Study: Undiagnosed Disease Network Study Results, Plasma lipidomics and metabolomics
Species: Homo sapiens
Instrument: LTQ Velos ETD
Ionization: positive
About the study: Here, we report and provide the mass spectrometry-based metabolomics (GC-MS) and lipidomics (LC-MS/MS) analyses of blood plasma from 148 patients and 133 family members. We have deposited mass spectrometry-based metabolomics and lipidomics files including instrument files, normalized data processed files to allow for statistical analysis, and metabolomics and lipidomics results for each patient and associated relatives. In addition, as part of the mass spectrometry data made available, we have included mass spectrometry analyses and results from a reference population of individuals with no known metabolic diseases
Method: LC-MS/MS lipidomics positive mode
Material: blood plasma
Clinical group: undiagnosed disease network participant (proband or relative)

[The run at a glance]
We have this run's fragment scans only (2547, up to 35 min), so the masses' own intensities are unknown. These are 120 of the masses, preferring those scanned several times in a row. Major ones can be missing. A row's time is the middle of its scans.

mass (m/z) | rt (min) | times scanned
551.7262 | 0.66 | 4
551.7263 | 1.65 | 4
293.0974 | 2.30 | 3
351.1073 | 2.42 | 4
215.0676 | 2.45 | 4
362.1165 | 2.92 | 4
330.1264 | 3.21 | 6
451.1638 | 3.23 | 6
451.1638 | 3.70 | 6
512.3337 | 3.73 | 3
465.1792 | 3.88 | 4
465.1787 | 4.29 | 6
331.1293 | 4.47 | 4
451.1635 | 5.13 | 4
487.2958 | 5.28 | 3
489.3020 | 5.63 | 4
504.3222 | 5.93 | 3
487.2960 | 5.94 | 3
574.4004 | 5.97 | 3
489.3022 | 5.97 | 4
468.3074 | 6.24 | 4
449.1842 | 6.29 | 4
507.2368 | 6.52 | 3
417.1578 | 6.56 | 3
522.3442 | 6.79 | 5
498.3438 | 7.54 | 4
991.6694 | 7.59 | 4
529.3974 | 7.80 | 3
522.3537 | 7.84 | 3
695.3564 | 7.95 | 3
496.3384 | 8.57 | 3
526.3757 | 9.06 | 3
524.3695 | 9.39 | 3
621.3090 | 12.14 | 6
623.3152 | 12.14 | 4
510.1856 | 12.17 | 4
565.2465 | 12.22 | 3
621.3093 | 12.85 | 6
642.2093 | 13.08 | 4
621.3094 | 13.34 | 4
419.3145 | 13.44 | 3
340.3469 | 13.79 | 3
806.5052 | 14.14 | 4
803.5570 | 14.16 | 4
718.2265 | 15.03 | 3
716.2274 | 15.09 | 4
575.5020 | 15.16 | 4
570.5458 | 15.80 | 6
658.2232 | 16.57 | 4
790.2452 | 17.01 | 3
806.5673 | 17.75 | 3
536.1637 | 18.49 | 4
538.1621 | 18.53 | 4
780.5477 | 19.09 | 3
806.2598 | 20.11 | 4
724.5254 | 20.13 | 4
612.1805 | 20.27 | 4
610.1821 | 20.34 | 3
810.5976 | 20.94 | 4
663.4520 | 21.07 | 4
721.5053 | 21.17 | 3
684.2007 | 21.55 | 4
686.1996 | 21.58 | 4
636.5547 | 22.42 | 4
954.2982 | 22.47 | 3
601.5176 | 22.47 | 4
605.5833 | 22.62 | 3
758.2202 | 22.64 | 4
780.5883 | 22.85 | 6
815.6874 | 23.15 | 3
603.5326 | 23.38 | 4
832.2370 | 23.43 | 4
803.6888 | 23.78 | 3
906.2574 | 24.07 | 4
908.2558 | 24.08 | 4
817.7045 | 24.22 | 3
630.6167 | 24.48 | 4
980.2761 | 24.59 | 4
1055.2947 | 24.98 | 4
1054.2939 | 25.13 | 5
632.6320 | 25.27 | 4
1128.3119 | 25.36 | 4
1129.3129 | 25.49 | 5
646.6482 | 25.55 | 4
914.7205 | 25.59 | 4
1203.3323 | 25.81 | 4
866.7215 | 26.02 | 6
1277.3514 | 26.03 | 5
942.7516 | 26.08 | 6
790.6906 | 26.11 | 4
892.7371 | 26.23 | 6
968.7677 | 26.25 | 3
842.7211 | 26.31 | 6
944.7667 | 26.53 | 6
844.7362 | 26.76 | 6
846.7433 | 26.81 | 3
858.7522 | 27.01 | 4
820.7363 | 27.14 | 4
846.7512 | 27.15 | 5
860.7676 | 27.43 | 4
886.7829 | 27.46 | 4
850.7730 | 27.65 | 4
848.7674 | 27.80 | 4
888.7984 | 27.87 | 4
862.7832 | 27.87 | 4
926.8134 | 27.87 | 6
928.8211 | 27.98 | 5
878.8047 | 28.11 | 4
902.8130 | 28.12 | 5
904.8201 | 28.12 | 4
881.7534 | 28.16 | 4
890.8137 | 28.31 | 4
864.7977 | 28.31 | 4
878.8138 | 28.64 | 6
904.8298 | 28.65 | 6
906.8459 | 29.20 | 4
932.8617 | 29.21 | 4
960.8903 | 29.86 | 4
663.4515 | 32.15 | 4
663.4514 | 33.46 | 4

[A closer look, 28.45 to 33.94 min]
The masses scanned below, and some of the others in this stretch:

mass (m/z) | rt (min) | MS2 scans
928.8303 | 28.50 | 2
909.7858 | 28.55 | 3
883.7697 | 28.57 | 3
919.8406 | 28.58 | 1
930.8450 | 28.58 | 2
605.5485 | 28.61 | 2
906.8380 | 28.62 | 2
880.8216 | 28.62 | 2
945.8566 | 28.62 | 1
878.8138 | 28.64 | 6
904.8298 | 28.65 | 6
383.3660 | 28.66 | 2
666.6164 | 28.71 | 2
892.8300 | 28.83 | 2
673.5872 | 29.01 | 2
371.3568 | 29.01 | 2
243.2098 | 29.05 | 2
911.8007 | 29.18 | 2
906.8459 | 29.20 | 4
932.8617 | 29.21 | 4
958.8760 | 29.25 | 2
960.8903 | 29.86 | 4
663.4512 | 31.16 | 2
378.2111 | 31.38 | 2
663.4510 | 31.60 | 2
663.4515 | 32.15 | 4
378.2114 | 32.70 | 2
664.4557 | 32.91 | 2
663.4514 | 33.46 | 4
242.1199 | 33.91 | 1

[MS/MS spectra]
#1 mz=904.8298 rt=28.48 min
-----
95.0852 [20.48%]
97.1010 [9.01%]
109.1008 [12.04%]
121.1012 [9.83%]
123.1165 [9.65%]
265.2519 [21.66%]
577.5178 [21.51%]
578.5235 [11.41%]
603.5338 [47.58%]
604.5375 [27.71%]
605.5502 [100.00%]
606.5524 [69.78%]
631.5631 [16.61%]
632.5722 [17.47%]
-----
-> Lipid: TG 54:2 (C57H106O6, [M+NH4]+). Only the total of carbons and double bonds is known.
Peak formulas, by exact mass:
  95.0852 = C7H11+
  97.1010 = C7H13+
  109.1008 = C8H13+
  121.1012 = C9H13+
  123.1165 = C9H15+
  265.2519 = C18H33O+
  577.5178 = C37H69O4+
  603.5338 = C39H71O4+
  605.5502 = C39H73O4+
  631.5631 = C41H75O4+
  632.5722 = C41H76O4+•

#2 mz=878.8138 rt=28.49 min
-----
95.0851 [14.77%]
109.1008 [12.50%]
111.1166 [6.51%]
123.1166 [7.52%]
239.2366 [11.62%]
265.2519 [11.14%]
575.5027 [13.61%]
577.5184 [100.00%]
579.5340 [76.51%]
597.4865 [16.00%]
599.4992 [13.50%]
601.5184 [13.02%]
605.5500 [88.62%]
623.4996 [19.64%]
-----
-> [M+NH4]+ of TG 52:1, C55H104O6 (rule-based lipid annotation).
Peak formulas, by exact mass:
  95.0851 = C7H11+
  109.1008 = C8H13+
  111.1166 = C8H15+
  123.1166 = C9H15+
  239.2366 = C16H31O+
  265.2519 = C18H33O+
  577.5184 = C37H69O4+
  579.5340 = C37H71O4+
  605.5500 = C39H73O4+

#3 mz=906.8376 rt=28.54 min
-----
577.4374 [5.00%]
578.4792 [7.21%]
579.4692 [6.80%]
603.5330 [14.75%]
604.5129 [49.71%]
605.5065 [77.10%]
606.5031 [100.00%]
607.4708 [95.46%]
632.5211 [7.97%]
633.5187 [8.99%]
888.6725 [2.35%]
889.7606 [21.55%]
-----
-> Tentative composition C57H110NO6+. The selected precursor is its M+2 isotope peak.

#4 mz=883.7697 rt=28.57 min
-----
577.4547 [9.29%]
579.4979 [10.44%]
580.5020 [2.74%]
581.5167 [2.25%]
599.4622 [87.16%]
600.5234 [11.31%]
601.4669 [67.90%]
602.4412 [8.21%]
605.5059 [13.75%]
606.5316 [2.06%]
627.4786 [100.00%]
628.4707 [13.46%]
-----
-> Comes out with scan 2, and the two masses fit one molecule, C55H104O6, as [M+NH4]+ there and [M+Na]+ here. The ion is then C55H104NaO6+.

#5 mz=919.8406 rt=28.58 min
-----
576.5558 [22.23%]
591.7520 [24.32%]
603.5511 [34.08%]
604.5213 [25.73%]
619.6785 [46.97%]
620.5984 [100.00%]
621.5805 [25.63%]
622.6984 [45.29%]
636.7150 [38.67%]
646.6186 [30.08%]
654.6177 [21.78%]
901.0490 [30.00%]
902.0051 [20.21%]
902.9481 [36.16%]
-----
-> Tentative composition C57H111N2O6+. This ion alone may not settle the call.

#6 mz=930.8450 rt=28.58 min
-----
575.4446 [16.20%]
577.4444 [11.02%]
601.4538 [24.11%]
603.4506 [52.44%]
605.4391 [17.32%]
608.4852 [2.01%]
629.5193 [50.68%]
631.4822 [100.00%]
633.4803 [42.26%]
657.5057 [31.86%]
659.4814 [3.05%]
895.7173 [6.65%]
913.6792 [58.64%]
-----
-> Tentative composition C59H112NO6+. Some main peaks are unassigned, so the spectrum may be mixed.

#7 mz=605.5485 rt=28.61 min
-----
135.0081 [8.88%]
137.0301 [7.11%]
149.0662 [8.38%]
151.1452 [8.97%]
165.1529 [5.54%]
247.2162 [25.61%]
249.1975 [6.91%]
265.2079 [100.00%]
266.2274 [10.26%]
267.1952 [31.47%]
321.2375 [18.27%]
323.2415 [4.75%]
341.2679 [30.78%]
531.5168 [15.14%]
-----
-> The ion is C39H73O4+. This scan alone may not settle the call.

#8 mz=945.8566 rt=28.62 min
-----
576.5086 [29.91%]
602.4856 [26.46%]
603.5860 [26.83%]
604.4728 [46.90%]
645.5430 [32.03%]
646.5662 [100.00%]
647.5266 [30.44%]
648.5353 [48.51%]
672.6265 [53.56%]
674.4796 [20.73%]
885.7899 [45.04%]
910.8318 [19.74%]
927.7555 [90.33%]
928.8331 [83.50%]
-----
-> Tentative composition C59H113N2O6+. This ion alone may not settle the call.

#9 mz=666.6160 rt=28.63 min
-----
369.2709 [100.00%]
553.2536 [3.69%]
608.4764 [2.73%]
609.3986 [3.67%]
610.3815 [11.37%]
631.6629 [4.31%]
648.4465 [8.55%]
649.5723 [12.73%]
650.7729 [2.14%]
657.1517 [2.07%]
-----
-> Tentative composition C45H80NO2+. This scan alone may not settle the call. Some main peaks are unassigned, so the spectrum may be mixed.

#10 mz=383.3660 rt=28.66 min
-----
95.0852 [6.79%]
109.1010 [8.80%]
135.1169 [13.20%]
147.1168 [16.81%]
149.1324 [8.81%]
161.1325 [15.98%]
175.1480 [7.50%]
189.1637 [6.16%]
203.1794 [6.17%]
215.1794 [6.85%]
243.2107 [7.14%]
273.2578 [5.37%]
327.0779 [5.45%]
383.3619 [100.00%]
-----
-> Tentative formulas, best first: C28H47+, score 0.88. Assuming C28H47+: fragment formulas: 273.2578 C20H33+, 243.2107 C18H27+, 215.1794 C16H23+, 203.1794 C15H23+, 189.1637 C14H21+, 175.1480 C13H19+, 161.1325 C12H17+, 149.1324 C11H17+, 147.1168 C11H15+, 135.1169 C10H15+, 109.1010 C8H13+, 95.0852 C7H11+.

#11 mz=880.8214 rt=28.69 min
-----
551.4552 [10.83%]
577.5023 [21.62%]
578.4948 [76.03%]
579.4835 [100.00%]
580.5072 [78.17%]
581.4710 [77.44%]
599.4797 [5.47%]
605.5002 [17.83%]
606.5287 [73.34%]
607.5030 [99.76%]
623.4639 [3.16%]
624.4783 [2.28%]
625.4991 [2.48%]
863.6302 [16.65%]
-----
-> The ion is C55H108NO6+. The selected precursor is its M+2 isotope peak.

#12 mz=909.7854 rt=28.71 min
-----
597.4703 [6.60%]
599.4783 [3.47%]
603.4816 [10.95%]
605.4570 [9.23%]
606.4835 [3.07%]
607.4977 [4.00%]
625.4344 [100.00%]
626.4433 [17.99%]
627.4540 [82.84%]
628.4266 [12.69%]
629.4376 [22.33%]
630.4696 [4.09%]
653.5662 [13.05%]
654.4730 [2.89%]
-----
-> Tentative composition C57H106NaO6+. This ion alone may not settle the call.

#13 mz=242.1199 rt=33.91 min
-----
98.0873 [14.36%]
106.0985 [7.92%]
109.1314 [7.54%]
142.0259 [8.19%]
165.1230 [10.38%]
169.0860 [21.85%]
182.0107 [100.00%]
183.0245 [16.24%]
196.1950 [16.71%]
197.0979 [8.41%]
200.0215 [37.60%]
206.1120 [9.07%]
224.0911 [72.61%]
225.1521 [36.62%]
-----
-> Unknown.

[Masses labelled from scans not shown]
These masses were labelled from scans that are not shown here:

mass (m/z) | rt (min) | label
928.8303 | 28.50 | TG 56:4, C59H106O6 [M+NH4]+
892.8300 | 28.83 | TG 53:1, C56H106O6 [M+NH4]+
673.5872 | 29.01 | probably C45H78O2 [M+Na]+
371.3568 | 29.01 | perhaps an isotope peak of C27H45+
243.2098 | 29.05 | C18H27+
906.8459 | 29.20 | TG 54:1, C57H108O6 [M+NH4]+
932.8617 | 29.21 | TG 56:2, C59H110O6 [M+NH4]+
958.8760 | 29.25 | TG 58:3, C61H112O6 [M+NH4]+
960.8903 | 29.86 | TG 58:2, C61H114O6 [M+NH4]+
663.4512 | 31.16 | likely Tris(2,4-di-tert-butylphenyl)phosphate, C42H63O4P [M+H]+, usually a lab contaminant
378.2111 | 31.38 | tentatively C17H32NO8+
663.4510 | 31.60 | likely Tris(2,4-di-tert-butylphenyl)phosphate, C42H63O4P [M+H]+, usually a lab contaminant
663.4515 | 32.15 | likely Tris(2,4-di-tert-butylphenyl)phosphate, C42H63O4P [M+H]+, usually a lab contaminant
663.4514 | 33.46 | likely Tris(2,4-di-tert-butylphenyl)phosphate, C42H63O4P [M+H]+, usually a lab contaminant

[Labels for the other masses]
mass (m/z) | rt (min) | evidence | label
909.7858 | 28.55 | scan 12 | tentatively C57H106NaO6+
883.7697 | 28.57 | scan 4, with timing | probably [M+Na]+ of the molecule that gives 878.8138 (TG 52:1)
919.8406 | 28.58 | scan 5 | tentatively C57H111N2O6+
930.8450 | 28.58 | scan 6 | tentatively C59H112NO6+ (the spectrum may be mixed)
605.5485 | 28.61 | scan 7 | probably C39H73O4+
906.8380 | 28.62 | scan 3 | perhaps an isotope peak of C57H110NO6+
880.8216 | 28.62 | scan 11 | perhaps an isotope peak of C55H108NO6+
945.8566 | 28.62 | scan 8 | tentatively C59H113N2O6+
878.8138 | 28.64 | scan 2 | TG 52:1, C55H104O6 [M+NH4]+
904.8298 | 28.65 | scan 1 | TG 54:2, C57H106O6 [M+NH4]+
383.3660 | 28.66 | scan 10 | unlabelled
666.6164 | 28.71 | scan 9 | tentatively C45H80NO2+ (the spectrum may be mixed)
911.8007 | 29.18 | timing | probably [M+Na]+ of the molecule that gives 906.8459 (TG 54:1)
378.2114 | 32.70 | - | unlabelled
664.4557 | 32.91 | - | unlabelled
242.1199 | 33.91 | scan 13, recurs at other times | unlabelled (perhaps background, or a peak's tail)

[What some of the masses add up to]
- At 28.64 min, 2 masses probably come from one molecule, TG 52:1 (C55H104O6): 878.8138 [M+NH4]+ and 883.7697 [M+Na]+.
- At 29.20 min, 2 masses probably come from one molecule, TG 54:1 (C57H108O6): 906.8459 [M+NH4]+ and 911.8007 [M+Na]+.